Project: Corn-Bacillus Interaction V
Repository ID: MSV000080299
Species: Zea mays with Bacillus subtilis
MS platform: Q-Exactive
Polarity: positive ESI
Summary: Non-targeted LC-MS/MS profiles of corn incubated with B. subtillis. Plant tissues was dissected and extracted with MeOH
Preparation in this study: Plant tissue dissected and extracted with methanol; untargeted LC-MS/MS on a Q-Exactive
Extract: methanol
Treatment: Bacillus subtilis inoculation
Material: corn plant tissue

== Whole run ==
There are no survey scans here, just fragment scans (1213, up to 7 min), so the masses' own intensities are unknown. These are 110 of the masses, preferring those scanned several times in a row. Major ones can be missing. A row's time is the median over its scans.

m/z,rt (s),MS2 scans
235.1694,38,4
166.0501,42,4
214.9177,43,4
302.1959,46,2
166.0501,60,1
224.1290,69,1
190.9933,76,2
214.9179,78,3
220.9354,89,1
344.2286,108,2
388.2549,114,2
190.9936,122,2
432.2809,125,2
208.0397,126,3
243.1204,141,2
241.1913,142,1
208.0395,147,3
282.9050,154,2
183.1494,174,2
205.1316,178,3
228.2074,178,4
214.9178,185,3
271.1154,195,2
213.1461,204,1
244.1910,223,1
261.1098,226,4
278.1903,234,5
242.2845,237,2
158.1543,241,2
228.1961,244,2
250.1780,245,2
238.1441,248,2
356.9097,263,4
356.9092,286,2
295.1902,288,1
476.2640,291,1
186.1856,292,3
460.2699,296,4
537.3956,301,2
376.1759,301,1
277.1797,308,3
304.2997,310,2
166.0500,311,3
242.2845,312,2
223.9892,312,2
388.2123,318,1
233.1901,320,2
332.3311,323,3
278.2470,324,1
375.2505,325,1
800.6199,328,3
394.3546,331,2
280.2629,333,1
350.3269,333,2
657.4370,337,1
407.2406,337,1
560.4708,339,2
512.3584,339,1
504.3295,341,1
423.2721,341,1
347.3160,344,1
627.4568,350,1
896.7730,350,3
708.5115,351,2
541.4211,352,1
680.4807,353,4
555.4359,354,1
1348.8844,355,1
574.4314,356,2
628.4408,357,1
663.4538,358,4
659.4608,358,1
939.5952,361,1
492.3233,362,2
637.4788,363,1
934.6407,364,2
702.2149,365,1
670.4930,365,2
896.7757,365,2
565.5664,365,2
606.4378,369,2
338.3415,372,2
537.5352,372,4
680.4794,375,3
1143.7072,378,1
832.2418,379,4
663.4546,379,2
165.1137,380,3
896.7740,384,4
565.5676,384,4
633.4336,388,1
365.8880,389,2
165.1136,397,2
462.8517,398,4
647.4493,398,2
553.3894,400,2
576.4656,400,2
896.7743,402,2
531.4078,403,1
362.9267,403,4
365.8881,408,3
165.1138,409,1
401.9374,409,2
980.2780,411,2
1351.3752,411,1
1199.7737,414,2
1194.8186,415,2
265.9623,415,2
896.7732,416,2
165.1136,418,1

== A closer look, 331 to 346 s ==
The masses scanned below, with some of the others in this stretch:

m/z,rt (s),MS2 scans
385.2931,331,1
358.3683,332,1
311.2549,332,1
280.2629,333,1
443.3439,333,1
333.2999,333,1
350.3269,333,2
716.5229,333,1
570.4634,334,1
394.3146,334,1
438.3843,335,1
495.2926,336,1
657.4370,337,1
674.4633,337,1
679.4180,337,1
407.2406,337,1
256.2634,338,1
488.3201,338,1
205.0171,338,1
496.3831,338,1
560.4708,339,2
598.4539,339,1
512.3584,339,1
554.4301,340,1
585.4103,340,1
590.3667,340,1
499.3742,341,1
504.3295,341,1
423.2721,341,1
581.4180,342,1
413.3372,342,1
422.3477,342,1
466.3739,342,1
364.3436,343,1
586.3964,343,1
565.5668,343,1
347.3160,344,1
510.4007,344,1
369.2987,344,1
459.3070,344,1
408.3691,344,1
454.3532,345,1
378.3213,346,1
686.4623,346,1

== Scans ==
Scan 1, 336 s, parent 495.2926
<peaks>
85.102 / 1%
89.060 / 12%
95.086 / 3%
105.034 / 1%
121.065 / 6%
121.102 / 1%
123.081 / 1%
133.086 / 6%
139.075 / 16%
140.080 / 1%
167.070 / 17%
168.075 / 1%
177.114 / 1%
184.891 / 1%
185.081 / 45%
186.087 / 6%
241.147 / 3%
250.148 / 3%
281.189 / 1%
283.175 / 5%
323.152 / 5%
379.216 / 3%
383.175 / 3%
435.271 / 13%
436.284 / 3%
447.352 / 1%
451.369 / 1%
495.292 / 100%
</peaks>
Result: Likely formula C25H44O8 ([M+Na]+, ion C25H44NaO8+). Confidence 0.72.
Assigned peaks: 89.060 C4H9O2+; 95.086 C7H11+; 121.065 C8H9O+; 133.086 C6H13O3+; 139.075 C8H11O2+; 167.070 C9H11O3+; 185.081 C9H13O4+; 283.175 C12H27O7+; 435.271 C23H40NaO6+ (loss of C2H4O2); 495.292 C25H44NaO8+ precursor

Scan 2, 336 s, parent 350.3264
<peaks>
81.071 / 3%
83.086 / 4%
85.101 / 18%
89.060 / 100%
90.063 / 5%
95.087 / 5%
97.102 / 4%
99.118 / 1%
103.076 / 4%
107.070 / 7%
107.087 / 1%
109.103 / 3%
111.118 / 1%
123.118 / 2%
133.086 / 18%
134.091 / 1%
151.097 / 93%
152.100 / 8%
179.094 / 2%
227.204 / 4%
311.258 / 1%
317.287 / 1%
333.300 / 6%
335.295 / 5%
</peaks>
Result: [M+NH4]+ of C19H40O4; a weak lead is 2-[2-(2-tridecoxyethoxy)ethoxy]ethanol, CCCCCCCCCCCCCOCCOCCOCCO or something close to it. Confidence 0.55. Class: Organooxygen compounds.
Assigned peaks: 85.101 C6H13+; 107.070 C4H11O3+; 151.097 C6H15O4+; 333.300 C19H41O4+ (loss of NH3)

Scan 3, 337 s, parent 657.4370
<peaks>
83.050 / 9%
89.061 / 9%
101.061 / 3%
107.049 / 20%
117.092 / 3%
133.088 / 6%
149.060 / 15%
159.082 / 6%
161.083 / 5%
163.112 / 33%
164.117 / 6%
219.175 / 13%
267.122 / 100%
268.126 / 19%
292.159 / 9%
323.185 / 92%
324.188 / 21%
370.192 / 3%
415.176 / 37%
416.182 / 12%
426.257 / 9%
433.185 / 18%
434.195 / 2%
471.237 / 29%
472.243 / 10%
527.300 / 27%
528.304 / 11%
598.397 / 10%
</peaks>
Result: Tentatively CC(C)(C)c1cc(CCC(=O)OCC(CO)(CO)COC(=O)CCc2cc(C(C)(C)C)c(O)c(C(C)(C)C)c2)cc(C(C)(C)C)c1O (C39H60O8, [M+H]+). Confidence 0.63. Class: Benzene and substituted derivatives.
Assigned peaks: 83.050 C5H7O+; 107.049 C7H7O+; 149.060 C9H9O2+; 163.112 C11H15O+; 219.175 C15H23O+; 267.122 C14H19O5+; 323.185 C18H27O5+; 415.176 C23H27O7+; 433.185 C23H29O8+; 471.237 C27H35O7+; 527.300 C31H43O7+
Candidates for C39H60O8 [M+H]+, with the chance of each: CC(C)(C)c1cc(CCC(=O)OCC(CO)(CO)COC(=O)CCc2cc(C(C)(C)C)c(O)c(C(C)(C)C)c2)cc(C(C)(C)C)c1O: 0.63; CC(C)(C)c1cc(CCC(=O)OCC(C)(COC(=O)CCc2cc(C(C)(C)C)c(O)c(C(C)(C)C)c2)C(O)O)cc(C(C)(C)C)c1O: 0.07; something else: 0.30

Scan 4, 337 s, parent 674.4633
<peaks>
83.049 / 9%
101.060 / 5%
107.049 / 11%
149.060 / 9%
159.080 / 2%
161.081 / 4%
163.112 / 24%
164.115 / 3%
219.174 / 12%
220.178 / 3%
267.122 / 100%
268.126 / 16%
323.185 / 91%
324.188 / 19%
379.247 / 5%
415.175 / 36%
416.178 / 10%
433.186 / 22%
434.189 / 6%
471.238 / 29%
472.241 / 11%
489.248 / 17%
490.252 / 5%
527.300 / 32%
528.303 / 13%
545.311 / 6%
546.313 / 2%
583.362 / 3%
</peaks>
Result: Elutes with scan 3, and the two masses fit one molecule, C39H60O8, as [M+H]+ there and [M+NH4]+ here. Likely CC(C)(C)c1cc(CCC(=O)OCC(CO)(CO)COC(=O)CCc2cc(C(C)(C)C)c(O)c(C(C)(C)C)c2)cc(C(C)(C)C)c1O (C39H60O8, [M+NH4]+). Confidence 0.76.
Assigned peaks: 83.049 C5H7O+; 101.060 C5H9O2+; 107.049 C7H7O+ hydroxybenzyl; 149.060 C9H9O2+; 161.081 C7H13O4+; 163.112 C11H15O+; 219.174 C15H23O+ from *Cc1cc(C(C)(C)C)c(O)c(C(C)(C)C)c1; 267.122 C14H19O5+; 323.185 C18H27O5+; 379.247 C22H35O5+; 433.186 C23H29O8+; 489.248 C27H37O8+; 545.311 C31H45O8+
Candidates for C39H60O8 [M+NH4]+, with the chance of each: CC(C)(C)c1cc(CCC(=O)OCC(CO)(CO)COC(=O)CCc2cc(C(C)(C)C)c(O)c(C(C)(C)C)c2)cc(C(C)(C)C)c1O: 0.76; something else: 0.24

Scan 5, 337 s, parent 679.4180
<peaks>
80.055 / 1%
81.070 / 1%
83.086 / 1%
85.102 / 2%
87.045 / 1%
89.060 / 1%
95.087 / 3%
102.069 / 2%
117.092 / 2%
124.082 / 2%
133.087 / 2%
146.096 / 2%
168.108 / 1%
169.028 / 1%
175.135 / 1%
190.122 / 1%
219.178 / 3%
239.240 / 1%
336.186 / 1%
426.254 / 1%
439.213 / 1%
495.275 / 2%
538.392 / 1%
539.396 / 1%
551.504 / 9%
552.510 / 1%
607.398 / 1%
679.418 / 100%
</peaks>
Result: Appears at about the same time as scan 4, and together they fit one molecule, C39H60O8, as [M+NH4]+ there and [M+Na]+ here. That would make the ion C39H60NaO8+.

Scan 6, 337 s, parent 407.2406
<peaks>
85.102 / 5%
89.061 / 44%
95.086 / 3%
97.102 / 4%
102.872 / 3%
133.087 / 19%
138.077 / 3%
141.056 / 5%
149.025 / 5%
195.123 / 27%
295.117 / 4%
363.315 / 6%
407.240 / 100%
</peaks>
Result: Ion formula probably C21H36NaO6+. This ion alone may not settle the call. Confidence 0.73.
Assigned peaks: 85.102 C6H13+; 95.086 C7H11+; 195.123 C8H19O5+; 407.240 C21H36NaO6+ precursor

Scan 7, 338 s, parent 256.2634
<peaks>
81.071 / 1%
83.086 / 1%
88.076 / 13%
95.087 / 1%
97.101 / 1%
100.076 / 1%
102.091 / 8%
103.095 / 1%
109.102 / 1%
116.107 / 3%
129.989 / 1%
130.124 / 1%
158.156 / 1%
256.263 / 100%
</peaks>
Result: Likely Palmitamide, CCCCCCCCCCCCCCCC(N)=O or a close isomer (C16H33NO, [M+H]+). Confidence 0.77.
Assigned peaks: 81.071 C6H9+; 83.086 C6H11+; 88.076 C4H10NO+; 95.087 C7H11+; 97.101 C7H13+; 102.091 C5H12NO+; 109.102 C8H13+; 116.107 C6H14NO+; 256.263 C16H34NO+ precursor

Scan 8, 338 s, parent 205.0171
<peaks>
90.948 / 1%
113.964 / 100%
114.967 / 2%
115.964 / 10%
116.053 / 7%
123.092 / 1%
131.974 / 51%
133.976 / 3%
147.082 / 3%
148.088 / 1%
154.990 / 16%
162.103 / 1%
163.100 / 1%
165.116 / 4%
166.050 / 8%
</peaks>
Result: Likely inorganic or metal-containing ion. Confidence 0.80.

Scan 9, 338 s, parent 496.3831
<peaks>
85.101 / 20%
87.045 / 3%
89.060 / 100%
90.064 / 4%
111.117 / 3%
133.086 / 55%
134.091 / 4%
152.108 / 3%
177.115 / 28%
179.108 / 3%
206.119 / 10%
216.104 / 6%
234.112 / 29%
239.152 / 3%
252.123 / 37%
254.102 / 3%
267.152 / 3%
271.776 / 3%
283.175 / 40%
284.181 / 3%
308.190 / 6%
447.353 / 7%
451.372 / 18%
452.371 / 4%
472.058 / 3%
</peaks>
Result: Ion formula probably C25H54NO8+. This scan alone may not settle the call. Confidence 0.71.
Assigned peaks: 85.101 C6H13+; 89.060 C4H9O2+; 133.086 C6H13O3+; 177.115 C11H15NO+•; 283.175 C12H27O7+

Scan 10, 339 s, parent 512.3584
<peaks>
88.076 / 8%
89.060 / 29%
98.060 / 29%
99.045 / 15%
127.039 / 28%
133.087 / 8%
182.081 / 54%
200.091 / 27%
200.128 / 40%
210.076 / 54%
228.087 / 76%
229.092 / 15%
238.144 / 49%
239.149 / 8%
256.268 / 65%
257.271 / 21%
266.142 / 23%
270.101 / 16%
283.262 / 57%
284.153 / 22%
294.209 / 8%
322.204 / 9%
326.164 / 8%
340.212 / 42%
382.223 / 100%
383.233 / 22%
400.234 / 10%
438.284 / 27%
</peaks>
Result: Likely formula C28H49NO7 ([M+H]+, ion C28H50NO7+). Confidence 0.77.
Assigned peaks: 88.076 C4H10NO+; 98.060 C5H8NO+; 99.045 C5H7O2+; 127.039 C6H7O3+; 182.081 C9H12NO3+; 200.091 C9H14NO4+; 200.128 C10H18NO3+; 210.076 C10H12NO4+; 228.087 C10H14NO5+; 238.144 C13H20NO3+; 340.212 C18H30NO5+; 382.223 C20H32NO6+; 400.234 C20H34NO7+; 438.284 C24H40NO6+ (loss of C4H10O)

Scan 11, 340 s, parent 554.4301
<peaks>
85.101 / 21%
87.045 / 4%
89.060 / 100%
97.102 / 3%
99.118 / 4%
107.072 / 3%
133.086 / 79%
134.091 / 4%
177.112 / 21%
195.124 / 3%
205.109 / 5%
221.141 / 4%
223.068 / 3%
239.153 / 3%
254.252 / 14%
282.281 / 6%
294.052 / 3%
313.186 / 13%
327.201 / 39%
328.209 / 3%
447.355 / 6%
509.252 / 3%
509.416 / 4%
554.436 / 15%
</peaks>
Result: No annotation.

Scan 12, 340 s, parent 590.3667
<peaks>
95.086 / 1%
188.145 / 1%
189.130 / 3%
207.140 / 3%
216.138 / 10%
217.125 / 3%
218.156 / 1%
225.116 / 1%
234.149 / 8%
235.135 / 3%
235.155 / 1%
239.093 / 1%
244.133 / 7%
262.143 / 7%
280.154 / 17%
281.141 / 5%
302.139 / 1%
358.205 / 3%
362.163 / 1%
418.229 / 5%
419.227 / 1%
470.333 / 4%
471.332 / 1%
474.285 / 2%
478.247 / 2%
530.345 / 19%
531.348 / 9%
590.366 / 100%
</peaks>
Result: Ion formula probably C31H53NNaO8+. This ion alone may not settle the call. Confidence 0.54.
Assigned peaks: 95.086 C7H11+; 216.138 C14H18NO+; 234.149 C14H20NO2+; 235.135 C17H17N+•; 244.133 C15H18NO2+; 262.143 C15H20NO3+; 280.154 C15H22NO4+; 281.141 C18H19NO2+•; 302.139 C17H20NO4+; 471.332 C26H47O7+; 530.345 C29H49NNaO6+ (loss of C2H4O2); 590.366 C31H53NNaO8+ precursor

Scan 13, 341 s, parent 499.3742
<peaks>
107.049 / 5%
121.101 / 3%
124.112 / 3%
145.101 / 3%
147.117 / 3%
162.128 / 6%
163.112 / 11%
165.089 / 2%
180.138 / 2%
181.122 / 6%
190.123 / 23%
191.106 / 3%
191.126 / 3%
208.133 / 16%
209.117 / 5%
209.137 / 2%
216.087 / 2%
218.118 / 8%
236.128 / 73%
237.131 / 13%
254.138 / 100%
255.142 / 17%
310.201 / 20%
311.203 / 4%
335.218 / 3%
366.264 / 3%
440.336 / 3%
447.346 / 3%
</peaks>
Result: Ion formula probably C27H51N2O6+. Confidence 0.61.
Assigned peaks: 107.049 C7H7O+; 162.128 C11H16N+; 163.112 C11H15O+; 181.122 C11H17O2+; 190.123 C12H16NO+; 208.133 C12H18NO2+; 209.117 C12H17O3+; 218.118 C13H16NO2+; 236.128 C13H18NO3+; 254.138 C13H20NO4+; 310.201 C17H28NO4+

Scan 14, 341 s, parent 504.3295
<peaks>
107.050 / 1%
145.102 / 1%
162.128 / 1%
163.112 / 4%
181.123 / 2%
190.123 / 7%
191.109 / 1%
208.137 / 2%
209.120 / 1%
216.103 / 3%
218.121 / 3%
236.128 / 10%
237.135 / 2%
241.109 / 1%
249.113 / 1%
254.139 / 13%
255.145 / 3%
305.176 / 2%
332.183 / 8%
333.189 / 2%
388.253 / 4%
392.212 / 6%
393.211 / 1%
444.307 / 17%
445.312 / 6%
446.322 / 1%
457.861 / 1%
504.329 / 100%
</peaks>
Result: Ion formula probably C27H47NNaO6+. Confidence 0.61.
Assigned peaks: 107.050 C7H7O+; 162.128 C11H16N+; 163.112 C11H15O+; 190.123 C12H16NO+; 236.128 C13H18NO3+; 237.135 C13H19NO3+•; 249.113 C14H17O4+; 254.139 C13H20NO4+; 305.176 C18H25O4+; 332.183 C17H27NNaO4+; 444.307 C25H43NNaO4+ (loss of C2H4O2); 504.329 C27H47NNaO6+ precursor

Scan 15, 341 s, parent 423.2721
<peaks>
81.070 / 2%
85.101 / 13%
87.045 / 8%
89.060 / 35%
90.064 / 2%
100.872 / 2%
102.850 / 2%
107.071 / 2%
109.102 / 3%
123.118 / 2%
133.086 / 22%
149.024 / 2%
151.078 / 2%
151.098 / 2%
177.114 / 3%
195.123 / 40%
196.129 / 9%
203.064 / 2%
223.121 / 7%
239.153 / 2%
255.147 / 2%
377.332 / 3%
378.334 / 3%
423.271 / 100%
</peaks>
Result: Ion formula probably C22H40NaO6+. This ion alone may not settle the call. Confidence 0.80.
Assigned peaks: 81.070 C6H9+; 85.101 C6H13+; 87.045 C4H7O2+; 107.071 C4H11O3+; 195.123 C8H19O5+; 423.271 C22H40NaO6+ precursor

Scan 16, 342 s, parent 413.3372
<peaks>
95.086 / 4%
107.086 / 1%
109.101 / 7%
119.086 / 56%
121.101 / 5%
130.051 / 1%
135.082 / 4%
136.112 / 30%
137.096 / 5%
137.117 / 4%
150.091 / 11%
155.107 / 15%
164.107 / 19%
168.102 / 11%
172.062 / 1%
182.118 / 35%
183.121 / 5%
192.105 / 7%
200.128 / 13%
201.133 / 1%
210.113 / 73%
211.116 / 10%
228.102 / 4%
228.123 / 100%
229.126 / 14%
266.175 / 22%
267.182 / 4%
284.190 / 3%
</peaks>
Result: Ion formula probably C23H45N2O4+. Confidence 0.78.
Assigned peaks: 109.101 C8H13+; 119.086 C9H11+; 121.101 C9H13+; 136.112 C9H14N+; 137.096 C9H13O+; 150.091 C9H12NO+; 155.107 C9H15O2+; 164.107 C10H14NO+; 168.102 C9H14NO2+; 182.118 C10H16NO2+; 200.128 C10H18NO3+; 210.113 C11H16NO3+; 228.123 C11H18NO4+

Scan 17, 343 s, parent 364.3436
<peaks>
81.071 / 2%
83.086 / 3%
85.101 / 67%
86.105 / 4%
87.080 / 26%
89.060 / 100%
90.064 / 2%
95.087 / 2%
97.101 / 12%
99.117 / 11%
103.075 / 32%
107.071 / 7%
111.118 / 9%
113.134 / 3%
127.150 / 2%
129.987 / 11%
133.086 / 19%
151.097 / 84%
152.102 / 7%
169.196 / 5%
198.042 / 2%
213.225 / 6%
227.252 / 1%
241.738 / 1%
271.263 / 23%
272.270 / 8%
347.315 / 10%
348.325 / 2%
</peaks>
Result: Likely formula C20H42O4 ([M+NH4]+, ion C20H46NO4+). Confidence 0.89. Class: Organooxygen compounds.
Assigned peaks: 85.101 C6H13+; 87.080 C5H11O+; 97.101 C7H13+; 99.117 C7H15+; 103.075 C5H11O2+; 151.097 C6H15O4+; 271.263 C17H35O2+; 347.315 C20H43O4+ (loss of NH3)
Candidates for C20H42O4 [M+NH4]+, with the chance of each: 2-[2-(2-tetradecoxyethoxy)ethoxy]ethanol, CCCCCCCCCCCCCCOCCOCCOCCO: 0.10; CCCCCCCCCCCCOCCOCC(C)OCC(C)O (in silico): 0.06; something else: 0.84

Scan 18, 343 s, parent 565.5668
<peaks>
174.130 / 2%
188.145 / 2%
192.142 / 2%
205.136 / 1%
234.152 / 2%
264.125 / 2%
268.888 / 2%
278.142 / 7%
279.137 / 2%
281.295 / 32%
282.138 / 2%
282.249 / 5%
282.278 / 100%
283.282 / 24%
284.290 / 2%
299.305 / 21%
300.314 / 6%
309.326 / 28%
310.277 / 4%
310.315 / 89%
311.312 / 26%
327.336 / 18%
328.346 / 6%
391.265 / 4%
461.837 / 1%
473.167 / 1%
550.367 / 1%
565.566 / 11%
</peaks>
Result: Composition C36H73N2O2+; not identified further.

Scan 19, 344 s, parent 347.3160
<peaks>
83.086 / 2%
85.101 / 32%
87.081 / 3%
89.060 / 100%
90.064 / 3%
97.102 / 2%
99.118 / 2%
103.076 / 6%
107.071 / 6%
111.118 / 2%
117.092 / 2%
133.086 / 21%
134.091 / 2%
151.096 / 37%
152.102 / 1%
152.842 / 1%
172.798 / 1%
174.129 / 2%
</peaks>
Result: Appears at about the same time as scan 17, and together they fit one molecule, C20H42O4, as [M+NH4]+ there and [M+H]+ here. Likely 2-[2-(2-tetradecoxyethoxy)ethoxy]ethanol, CCCCCCCCCCCCCCOCCOCCOCCO or a close isomer (C20H42O4, [M+H]+). Confidence 0.72. Class: Organooxygen compounds.
Assigned peaks: 85.101 C6H13+; 151.096 C6H15O4+

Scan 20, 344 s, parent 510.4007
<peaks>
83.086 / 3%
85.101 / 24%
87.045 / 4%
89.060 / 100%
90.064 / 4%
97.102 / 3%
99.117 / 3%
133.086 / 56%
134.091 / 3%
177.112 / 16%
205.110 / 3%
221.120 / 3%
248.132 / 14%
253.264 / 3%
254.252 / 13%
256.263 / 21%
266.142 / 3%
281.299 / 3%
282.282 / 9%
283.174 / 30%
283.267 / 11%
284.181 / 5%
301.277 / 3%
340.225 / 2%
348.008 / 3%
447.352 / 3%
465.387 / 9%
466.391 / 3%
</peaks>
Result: Ion formula probably C26H56NO8+. Confidence 0.78.
Assigned peaks: 85.101 C6H13+; 89.060 C4H9O2+; 133.086 C6H13O3+; 177.112 C8H17O4+; 256.263 C16H34NO+; 283.174 C12H27O7+

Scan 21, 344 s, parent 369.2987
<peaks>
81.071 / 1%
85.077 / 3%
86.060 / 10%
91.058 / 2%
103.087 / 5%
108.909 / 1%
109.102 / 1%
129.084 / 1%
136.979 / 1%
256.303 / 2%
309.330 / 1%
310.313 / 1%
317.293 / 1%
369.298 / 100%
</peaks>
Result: Appears at about the same time as scan 19, and the two masses fit one molecule, C20H42O4, as [M+H]+ there and [M+Na]+ here. So this ion is probably C20H42NaO4+.

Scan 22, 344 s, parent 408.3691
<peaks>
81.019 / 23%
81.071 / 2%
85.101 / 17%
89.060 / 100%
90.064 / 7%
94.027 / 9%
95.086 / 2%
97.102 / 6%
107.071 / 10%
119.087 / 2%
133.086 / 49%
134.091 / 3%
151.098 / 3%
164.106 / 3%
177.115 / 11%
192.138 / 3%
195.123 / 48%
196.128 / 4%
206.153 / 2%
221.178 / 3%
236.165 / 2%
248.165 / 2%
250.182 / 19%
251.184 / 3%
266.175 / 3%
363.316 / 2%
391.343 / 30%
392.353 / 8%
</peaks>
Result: [M+NH4]+ of C22H46O5; a weak lead is 2-[2-[2-(2-tetradecoxyethoxy)ethoxy]ethoxy]ethanol, CCCCCCCCCCCCCCOCCOCCOCCOCCO or something close to it. Confidence 0.66. Class: Organooxygen compounds.
Assigned peaks: 85.101 C6H13+; 97.102 C7H13+; 195.123 C8H19O5+; 391.343 C22H47O5+ (loss of NH3)

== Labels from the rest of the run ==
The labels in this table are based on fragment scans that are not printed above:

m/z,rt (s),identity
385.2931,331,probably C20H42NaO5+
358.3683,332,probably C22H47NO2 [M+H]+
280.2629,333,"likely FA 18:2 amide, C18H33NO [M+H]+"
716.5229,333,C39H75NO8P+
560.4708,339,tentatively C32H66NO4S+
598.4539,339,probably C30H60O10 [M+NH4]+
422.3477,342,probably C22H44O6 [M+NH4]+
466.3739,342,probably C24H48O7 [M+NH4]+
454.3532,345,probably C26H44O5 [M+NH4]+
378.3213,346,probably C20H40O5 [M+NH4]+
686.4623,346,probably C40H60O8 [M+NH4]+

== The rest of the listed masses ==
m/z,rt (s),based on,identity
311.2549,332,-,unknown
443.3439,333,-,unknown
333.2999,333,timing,"probably [M+H]+ of the molecule that gives 350.3269 (tentatively 2-[2-(2-tridecoxyethoxy)ethoxy]ethanol or an isomer), usually a lab contaminant"
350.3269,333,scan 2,"tentatively 2-[2-(2-tridecoxyethoxy)ethoxy]ethanol or an isomer, C19H40O4 [M+NH4]+, usually a lab contaminant"
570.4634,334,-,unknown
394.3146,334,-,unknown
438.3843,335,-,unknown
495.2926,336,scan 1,probably C25H44O8 [M+Na]+
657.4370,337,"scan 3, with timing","probably [M+H]+ of the molecule that gives 674.4633 (C39H60O8), usually a lab contaminant"
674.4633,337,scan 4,"likely CC(C)(C)c1cc(CCC(=O)OCC(CO)(CO)COC(=O)CCc2cc(C(C)(C)C)c(O)c(C(C)(C)C)c2)cc(C(C)(C)C)c1O, C39H60O8 [M+NH4]+, usually a lab contaminant"
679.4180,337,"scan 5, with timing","probably [M+Na]+ of the molecule that gives 674.4633 (C39H60O8), usually a lab contaminant"
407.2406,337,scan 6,tentatively C21H36NaO6+
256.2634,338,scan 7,"likely Palmitamide or an isomer, C16H33NO [M+H]+, usually a lab contaminant"
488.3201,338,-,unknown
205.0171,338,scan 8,probably an inorganic or metal-containing ion
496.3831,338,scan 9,tentatively C25H54NO8+
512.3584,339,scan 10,probably C28H49NO7 [M+H]+
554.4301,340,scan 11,unknown
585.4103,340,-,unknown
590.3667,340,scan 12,tentatively C31H53NNaO8+
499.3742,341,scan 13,tentatively C27H51N2O6+
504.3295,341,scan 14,tentatively C27H47NNaO6+
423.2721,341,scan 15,tentatively C22H40NaO6+
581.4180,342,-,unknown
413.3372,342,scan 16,tentatively C23H45N2O4+
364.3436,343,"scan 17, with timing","probably [M+NH4]+ of the molecule that gives 347.3160 (likely 2-[2-(2-tetradecoxyethoxy)ethoxy]ethanol or an isomer), usually a lab contaminant"
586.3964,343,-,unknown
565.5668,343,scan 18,probably C36H73N2O2+
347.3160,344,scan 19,"likely 2-[2-(2-tetradecoxyethoxy)ethoxy]ethanol or an isomer, C20H42O4 [M+H]+, usually a lab contaminant"
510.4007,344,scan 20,tentatively C26H56NO8+
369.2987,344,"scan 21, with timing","probably [M+Na]+ of the molecule that gives 347.3160 (likely 2-[2-(2-tetradecoxyethoxy)ethoxy]ethanol or an isomer), usually a lab contaminant"
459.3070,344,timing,probably [M+Na]+ of the molecule that gives 454.3532 (C26H44O5)
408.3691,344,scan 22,"tentatively 2-[2-[2-(2-tetradecoxyethoxy)ethoxy]ethoxy]ethanol or an isomer, C22H46O5 [M+NH4]+, usually a lab contaminant"

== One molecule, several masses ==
- At 333 s, 2 masses probably come from one molecule, tentatively 2-[2-(2-tridecoxyethoxy)ethoxy]ethanol or an isomer (C19H40O4), usually a lab contaminant: 350.3269 [M+NH4]+ and 333.2999 [M+H]+.
- At 337 s, 3 masses probably come from one molecule, likely CC(C)(C)c1cc(CCC(=O)OCC(CO)(CO)COC(=O)CCc2cc(C(C)(C)C)c(O)c(C(C)(C)C)c2)cc(C(C)(C)C)c1O (C39H60O8), usually a lab contaminant: 674.4633 [M+NH4]+, 657.4370 [M+H]+ and 679.4180 [M+Na]+.
- At 344 s, 3 masses probably come from one molecule, likely 2-[2-(2-tetradecoxyethoxy)ethoxy]ethanol or an isomer (C20H42O4), usually a lab contaminant: 347.3160 [M+H]+, 369.2987 [M+Na]+ and 364.3436 [M+NH4]+.
- At 345 s, 2 masses probably come from one molecule, C26H44O5: 454.3532 [M+NH4]+ and 459.3070 [M+Na]+.